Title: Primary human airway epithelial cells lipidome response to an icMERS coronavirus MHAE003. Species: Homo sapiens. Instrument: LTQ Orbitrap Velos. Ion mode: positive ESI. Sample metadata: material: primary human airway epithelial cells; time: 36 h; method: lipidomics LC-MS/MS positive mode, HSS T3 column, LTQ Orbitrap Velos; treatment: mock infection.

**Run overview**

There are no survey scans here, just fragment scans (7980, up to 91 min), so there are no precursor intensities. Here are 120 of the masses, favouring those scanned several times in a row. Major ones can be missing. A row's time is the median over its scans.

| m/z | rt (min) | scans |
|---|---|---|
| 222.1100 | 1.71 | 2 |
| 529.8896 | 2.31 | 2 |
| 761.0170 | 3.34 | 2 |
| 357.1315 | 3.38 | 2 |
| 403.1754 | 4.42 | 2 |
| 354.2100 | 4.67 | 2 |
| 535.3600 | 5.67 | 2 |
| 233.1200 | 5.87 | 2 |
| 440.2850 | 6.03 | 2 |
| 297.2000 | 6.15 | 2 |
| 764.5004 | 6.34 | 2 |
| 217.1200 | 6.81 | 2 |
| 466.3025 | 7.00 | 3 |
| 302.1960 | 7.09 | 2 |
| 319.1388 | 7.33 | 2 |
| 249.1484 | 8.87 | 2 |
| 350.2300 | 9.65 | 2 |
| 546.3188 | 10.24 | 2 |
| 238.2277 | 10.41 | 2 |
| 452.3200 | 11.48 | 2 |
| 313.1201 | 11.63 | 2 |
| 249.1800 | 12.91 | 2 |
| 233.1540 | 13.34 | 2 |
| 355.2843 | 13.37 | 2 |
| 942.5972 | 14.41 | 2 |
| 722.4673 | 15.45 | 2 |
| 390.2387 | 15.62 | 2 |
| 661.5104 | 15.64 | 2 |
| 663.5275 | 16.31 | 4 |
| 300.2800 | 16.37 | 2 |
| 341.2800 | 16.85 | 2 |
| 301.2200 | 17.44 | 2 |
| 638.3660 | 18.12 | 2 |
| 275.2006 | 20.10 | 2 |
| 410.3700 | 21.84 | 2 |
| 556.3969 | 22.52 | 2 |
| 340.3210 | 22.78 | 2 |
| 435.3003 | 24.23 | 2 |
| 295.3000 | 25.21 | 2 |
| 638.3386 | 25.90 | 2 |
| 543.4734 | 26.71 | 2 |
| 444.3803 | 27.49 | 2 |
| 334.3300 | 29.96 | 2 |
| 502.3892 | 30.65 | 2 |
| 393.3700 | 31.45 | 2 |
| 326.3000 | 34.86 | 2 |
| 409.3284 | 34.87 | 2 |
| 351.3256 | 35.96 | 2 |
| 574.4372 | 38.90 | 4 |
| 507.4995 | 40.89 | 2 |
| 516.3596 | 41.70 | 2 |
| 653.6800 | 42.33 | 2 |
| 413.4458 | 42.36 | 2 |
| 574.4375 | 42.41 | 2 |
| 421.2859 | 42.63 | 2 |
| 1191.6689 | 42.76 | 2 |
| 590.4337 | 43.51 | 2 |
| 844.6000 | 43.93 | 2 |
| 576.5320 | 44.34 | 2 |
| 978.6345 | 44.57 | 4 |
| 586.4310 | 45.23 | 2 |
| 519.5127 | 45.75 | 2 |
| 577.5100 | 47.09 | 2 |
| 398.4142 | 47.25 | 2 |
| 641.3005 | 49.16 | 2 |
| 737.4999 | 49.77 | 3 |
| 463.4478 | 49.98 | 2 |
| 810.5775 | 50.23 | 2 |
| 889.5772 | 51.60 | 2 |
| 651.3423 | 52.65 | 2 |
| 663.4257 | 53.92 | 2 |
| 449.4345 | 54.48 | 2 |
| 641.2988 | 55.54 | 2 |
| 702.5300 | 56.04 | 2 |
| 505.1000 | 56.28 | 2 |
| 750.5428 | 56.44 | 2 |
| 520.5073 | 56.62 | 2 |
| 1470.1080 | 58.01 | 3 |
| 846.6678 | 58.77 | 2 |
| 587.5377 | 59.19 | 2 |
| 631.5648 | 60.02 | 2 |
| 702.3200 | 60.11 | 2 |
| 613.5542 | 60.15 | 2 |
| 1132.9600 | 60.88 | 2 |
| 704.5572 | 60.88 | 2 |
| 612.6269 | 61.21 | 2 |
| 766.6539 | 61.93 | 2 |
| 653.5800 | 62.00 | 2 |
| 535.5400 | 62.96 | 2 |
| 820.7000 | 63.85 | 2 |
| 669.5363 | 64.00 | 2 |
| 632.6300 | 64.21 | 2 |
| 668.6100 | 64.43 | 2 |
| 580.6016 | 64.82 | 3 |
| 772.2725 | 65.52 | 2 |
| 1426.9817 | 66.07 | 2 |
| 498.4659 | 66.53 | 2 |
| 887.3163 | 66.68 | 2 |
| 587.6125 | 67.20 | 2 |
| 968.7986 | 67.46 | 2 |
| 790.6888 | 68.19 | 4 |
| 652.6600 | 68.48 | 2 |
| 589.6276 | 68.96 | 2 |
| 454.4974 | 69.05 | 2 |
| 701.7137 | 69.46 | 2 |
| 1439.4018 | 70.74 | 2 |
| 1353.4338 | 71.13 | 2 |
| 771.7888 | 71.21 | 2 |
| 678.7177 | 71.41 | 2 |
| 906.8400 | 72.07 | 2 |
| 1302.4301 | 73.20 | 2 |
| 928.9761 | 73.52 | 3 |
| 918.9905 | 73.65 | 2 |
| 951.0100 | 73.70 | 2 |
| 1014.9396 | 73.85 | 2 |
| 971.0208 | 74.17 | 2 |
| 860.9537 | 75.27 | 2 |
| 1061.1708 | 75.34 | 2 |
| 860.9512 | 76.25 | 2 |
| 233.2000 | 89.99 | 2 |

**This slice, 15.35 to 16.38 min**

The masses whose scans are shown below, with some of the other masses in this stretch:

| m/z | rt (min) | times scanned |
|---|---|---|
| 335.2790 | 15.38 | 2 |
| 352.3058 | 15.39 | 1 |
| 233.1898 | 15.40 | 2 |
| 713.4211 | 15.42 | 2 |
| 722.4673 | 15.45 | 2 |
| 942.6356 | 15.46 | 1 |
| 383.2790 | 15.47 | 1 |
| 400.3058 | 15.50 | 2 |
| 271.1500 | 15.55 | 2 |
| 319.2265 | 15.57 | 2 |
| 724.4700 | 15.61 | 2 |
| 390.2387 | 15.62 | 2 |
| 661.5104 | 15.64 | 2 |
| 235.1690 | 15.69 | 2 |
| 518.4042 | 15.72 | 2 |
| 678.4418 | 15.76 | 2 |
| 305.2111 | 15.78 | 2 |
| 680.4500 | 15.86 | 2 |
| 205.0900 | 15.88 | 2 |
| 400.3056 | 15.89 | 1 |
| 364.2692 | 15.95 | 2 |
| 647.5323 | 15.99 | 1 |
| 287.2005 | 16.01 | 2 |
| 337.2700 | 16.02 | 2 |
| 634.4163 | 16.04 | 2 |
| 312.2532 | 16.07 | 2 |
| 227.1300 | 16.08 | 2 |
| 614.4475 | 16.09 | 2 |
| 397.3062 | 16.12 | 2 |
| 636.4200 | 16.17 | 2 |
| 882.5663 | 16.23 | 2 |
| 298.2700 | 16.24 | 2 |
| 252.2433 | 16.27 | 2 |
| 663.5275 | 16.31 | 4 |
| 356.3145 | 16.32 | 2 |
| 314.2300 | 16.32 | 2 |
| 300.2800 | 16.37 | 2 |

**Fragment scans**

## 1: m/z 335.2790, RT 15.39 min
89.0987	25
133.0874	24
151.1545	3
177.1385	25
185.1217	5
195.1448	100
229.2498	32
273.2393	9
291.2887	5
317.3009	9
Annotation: Composition C18H39O5+; not identified further. A better scan would help confirm this. Some main peaks are unassigned, so the spectrum may be mixed.

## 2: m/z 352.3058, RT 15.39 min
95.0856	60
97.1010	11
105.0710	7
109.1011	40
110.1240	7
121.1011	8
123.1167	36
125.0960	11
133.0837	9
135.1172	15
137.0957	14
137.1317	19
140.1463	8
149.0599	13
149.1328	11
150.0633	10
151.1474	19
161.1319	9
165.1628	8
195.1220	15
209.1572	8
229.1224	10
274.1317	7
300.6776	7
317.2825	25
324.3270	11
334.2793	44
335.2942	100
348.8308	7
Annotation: Tentative composition C18H42NO5+. This ion alone may not settle the call.
Assigned peaks: m/z 195.1220 C8H19O5+ | m/z 165.1628 C12H21+ | m/z 161.1319 C12H17+ | m/z 151.1474 C11H19+ | m/z 149.1328 C11H17+ | m/z 137.1317 C10H17+ | m/z 137.0957 C9H13O+ | m/z 135.1172 C10H15+ | m/z 125.0960 C8H13O+ | m/z 123.1167 C9H15+ | m/z 121.1011 C9H13+ | m/z 109.1011 C8H13+ | m/z 97.1010 C7H13+ | m/z 95.0856 C7H11+

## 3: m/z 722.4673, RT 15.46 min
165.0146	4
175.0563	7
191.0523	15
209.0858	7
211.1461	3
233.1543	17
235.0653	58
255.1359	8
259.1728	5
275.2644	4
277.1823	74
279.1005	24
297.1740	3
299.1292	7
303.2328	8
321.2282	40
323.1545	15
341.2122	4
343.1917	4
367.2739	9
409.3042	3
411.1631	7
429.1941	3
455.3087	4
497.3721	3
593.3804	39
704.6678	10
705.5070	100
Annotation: Composition C36H68NO13+; not identified further. A better scan would help confirm this.
Assigned peaks: m/z 343.1917 C21H27O4+ | m/z 321.2282 C16H33O6+ | m/z 303.2328 C20H31O2+ | m/z 299.1292 C18H19O4+ | m/z 279.1005 C18H15O3+ | m/z 277.1823 C20H23N+• | m/z 233.1543 C15H21O2+

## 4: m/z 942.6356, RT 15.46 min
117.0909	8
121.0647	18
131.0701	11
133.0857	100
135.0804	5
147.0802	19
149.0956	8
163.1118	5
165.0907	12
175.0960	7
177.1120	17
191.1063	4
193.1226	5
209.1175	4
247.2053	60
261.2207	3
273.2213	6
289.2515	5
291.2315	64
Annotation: Tentatively CCCCCCCCCc1ccc(OCCOCCOCCOCCOCCOCCOCCOCCOCCOCCOCCOCCOCCOCCOCCOCCO)cc1 or a related isomer (C47H88O17, [M+NH4]+).
Chance of each structure for C47H88O17 [M+NH4]+: CCCCCCCCCc1ccc(OCCOCCOCCOCCOCCOCCOCCOCCOCCOCCOCCOCCOCCOCCOCCOCCO)cc1 0.19 | CCCCCC(C)(CC)c1ccc(OCCOCCOCCOCCOCCOCCOCCOCCOCCOCCOCCOCCOCCOCCOCCOCCO)cc1 0.05 | CCCCCCC(C)(C)c1ccc(OCCOCCOCCOCCOCCOCCOCCOCCOCCOCCOCCOCCOCCOCCOCCOCCO)cc1 0.04 | CCCC(C)(CC(C)C)c1ccc(OCCOCCOCCOCCOCCOCCOCCOCCOCCOCCOCCOCCOCCOCCOCCOCCO)cc1 0.03 | other 0.69
Assigned peaks: m/z 291.2315 C19H31O2+ | m/z 289.2515 C20H33O+ | m/z 273.2213 C19H29O+ | m/z 247.2053 C17H27O+ | m/z 209.1175 C12H17O3+ | m/z 193.1226 C12H17O2+ | m/z 177.1120 C8H17O4+ | m/z 175.0960 C8H15O4+ | m/z 165.0907 C10H13O2+ | m/z 163.1118 C11H15O+ | m/z 149.0956 C10H13O+ | m/z 147.0802 C10H11O+ | m/z 135.0804 C9H11O+ | m/z 133.0857 C6H13O3+ | m/z 131.0701 C6H11O3+ | m/z 121.0647 C8H9O+ | m/z 117.0909 C6H13O2+

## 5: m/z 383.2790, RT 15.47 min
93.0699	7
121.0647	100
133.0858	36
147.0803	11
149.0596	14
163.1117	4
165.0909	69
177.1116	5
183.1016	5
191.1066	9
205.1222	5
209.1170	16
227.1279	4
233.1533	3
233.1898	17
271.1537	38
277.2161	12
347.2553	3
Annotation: Likely Triton X-45(n=4), CC(C)(C)CC(C)(C)c1ccc(OCCOCCOCCOCCO)cc1 (C22H38O5, [M+H]+).
Chance of each structure for C22H38O5 [M+H]+: Triton X-45(n=4), CC(C)(C)CC(C)(C)c1ccc(OCCOCCOCCOCCO)cc1 0.75 | other 0.25
Assigned peaks: m/z 277.2161 C18H29O2+ | m/z 271.1537 C14H23O5+ | m/z 233.1898 C16H25O+ | m/z 227.1279 C12H19O4+ | m/z 209.1170 C12H17O3+ | m/z 205.1222 C13H17O2+ | m/z 191.1066 C12H15O2+ | m/z 183.1016 C10H15O3+ | m/z 165.0909 C10H13O2+ | m/z 149.0596 C9H9O2+ | m/z 147.0803 C10H11O+ | m/z 121.0647 C8H9O+ | m/z 93.0699 C7H9+

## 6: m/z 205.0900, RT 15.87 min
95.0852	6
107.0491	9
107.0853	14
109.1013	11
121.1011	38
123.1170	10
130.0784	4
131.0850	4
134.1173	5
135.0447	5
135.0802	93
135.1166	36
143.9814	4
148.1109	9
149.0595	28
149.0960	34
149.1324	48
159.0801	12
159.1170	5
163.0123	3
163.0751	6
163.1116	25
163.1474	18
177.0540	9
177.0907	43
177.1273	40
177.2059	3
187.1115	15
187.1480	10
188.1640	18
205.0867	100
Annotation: Fragments with one fitting formula: 134.1173 C6H16NO2+, 123.1170 C9H15+, 109.1013 C8H13+, 95.0852 C7H11+.

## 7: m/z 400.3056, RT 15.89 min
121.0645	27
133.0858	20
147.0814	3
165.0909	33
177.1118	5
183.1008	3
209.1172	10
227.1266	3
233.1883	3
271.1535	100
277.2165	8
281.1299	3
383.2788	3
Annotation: Likely Triton X-45(n=4), CC(C)(C)CC(C)(C)c1ccc(OCCOCCOCCOCCO)cc1 (C22H38O5, [M+NH4]+).
Chance of each structure for C22H38O5 [M+NH4]+: Triton X-45(n=4), CC(C)(C)CC(C)(C)c1ccc(OCCOCCOCCOCCO)cc1 0.74 | CCCCCC(C)(C)c1ccc(OCCOCCOCCOCCO)cc1 0.04 | other 0.22
Assigned peaks: m/z 271.1535 C14H23O5+ | m/z 209.1172 C12H17O3+ | m/z 165.0909 C10H13O2+ | m/z 121.0645 C8H9O+

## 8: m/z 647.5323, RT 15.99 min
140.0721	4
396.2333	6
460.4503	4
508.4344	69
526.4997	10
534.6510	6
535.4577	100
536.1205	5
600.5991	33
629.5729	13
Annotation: Likely inorganic or metal-containing ion. A better scan would help confirm this.

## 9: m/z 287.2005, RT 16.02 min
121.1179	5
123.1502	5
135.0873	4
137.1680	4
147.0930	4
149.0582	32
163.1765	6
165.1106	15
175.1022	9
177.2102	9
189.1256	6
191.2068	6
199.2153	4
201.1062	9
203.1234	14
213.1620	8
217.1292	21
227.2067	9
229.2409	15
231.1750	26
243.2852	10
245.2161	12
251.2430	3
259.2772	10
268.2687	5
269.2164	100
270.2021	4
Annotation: Composition C19H27O2+; not identified further. A better scan would help confirm this. Some main peaks are unassigned, so the spectrum may be mixed.

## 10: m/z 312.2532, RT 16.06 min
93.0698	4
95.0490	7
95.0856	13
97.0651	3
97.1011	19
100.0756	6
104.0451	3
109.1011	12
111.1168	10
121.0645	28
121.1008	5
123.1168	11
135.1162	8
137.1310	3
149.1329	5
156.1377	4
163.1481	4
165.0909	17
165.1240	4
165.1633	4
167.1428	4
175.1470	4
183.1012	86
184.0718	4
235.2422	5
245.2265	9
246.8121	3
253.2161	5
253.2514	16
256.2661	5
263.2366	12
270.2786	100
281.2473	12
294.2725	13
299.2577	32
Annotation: Tentative composition C18H34NO3+. A better scan would help confirm this.
Assigned peaks: m/z 253.2514 C17H33O+ (loss of CHNO2) | m/z 253.2161 C16H29O2+ (loss of C2H5NO) | m/z 235.2422 C17H31+ (loss of CH3NO3) | m/z 183.1012 C10H15O3+ | m/z 165.1633 C12H21+ | m/z 165.0909 C10H13O2+ | m/z 149.1329 C11H17+ | m/z 135.1162 C10H15+ | m/z 123.1168 C9H15+ | m/z 121.1008 C9H13+ | m/z 121.0645 C8H9O+ | m/z 111.1168 C8H15+ | m/z 109.1011 C8H13+ | m/z 100.0756 C5H10NO+ | m/z 97.1011 C7H13+ | m/z 95.0856 C7H11+ | m/z 95.0490 C6H7O+ | m/z 93.0698 C7H9+

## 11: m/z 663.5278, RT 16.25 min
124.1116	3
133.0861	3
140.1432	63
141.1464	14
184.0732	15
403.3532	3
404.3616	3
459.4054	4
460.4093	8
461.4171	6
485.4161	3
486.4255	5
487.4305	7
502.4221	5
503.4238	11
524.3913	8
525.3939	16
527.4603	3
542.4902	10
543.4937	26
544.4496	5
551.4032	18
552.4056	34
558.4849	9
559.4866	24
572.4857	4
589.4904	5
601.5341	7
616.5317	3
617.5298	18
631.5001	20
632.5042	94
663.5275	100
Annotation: Precursor loses CH4O to 631.5001. Fragments with one fitting formula: 140.1432 C9H18N+.

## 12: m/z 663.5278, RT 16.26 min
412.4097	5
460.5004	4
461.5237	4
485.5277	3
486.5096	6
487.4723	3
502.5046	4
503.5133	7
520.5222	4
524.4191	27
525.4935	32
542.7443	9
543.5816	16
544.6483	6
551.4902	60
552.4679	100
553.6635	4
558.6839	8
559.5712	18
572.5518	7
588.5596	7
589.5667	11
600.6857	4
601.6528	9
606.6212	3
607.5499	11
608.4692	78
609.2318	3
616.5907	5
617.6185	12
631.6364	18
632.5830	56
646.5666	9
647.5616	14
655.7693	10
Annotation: Likely inorganic or metal-containing ion.

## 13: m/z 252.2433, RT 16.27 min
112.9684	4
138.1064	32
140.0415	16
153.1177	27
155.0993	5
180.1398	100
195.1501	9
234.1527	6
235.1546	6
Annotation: Composition C15H30N3+; not identified further. A better scan would help confirm this. Some main peaks are unassigned, so the spectrum may be mixed.

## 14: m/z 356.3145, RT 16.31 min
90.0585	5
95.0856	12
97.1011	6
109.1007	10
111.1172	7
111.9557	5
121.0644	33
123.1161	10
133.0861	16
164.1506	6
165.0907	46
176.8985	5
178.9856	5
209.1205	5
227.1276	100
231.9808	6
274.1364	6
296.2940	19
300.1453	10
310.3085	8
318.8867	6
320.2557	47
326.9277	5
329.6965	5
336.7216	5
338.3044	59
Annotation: Tentative composition C21H42NO3+.
Chance of each structure for C21H38O3 [M+NH4]+: Glycidyl oleate, CCCCCCCCC=CCCCCCCCC(=O)OCC1CO1 0.10 | other 0.90
Assigned peaks: m/z 338.3044 C21H40NO2+ (loss of H2O) | m/z 310.3085 C20H40NO+ (loss of CH2O2) | m/z 296.2940 C19H38NO+ (loss of C2H4O2) | m/z 165.0907 C10H13O2+ | m/z 123.1161 C9H15+ | m/z 121.0644 C8H9O+ | m/z 111.1172 C8H15+ | m/z 109.1007 C8H13+ | m/z 97.1011 C7H13+ | m/z 95.0856 C7H11+

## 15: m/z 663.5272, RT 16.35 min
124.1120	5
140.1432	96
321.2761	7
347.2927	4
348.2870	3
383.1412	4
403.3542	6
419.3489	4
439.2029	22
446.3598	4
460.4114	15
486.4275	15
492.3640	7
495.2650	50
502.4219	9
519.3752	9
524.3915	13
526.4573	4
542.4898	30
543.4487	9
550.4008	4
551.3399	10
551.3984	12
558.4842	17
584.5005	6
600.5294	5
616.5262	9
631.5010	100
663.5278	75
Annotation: Precursor loses CH4O to 631.5010. Fragments with one fitting formula: 140.1432 C9H18N+.

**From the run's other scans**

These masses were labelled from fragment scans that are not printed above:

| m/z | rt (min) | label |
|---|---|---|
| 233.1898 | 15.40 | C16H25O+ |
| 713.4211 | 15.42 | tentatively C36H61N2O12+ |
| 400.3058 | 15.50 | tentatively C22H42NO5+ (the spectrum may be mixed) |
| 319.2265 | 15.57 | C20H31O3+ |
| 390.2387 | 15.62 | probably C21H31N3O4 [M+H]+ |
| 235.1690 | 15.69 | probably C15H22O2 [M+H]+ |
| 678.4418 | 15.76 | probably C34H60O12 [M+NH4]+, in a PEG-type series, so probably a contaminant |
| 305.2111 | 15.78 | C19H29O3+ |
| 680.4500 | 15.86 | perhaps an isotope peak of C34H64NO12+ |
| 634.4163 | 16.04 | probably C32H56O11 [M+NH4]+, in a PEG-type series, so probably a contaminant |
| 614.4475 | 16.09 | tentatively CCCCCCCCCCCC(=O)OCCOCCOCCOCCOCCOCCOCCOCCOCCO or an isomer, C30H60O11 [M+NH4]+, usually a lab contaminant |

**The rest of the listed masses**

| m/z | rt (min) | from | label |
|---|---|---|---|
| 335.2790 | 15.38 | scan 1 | probably C18H39O5+ (the spectrum may be mixed) |
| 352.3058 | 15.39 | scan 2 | tentatively C18H42NO5+ |
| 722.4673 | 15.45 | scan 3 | probably C36H68NO13+, in a PEG-type series, so probably a contaminant |
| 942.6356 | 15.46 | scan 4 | tentatively CCCCCCCCCc1ccc(OCCOCCOCCOCCOCCOCCOCCOCCOCCOCCOCCOCCOCCOCCOCCOCCO)cc1 or an isomer, C47H88O17 [M+NH4]+, usually a lab contaminant |
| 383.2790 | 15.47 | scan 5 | likely Triton X-45(n=4), C22H38O5 [M+H]+, usually a lab contaminant |
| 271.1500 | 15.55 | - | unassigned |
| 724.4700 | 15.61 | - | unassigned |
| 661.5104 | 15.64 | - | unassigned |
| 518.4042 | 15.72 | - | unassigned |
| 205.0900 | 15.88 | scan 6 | unassigned |
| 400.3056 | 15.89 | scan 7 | likely Triton X-45(n=4), C22H38O5 [M+NH4]+, usually a lab contaminant |
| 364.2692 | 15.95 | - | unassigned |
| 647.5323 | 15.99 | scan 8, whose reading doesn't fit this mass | unassigned |
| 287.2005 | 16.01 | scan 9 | probably C19H27O2+ (the spectrum may be mixed) |
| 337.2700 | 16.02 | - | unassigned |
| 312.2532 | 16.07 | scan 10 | tentatively C18H34NO3+ |
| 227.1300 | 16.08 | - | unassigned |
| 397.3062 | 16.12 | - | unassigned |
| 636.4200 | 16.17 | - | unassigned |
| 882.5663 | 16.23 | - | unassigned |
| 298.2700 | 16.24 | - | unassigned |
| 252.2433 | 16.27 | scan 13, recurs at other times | probably C15H30N3+ (the spectrum may be mixed) (perhaps background, or a peak's tail) |
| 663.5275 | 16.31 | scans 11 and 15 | unassigned |
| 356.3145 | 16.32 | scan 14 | tentatively C21H42NO3+ |
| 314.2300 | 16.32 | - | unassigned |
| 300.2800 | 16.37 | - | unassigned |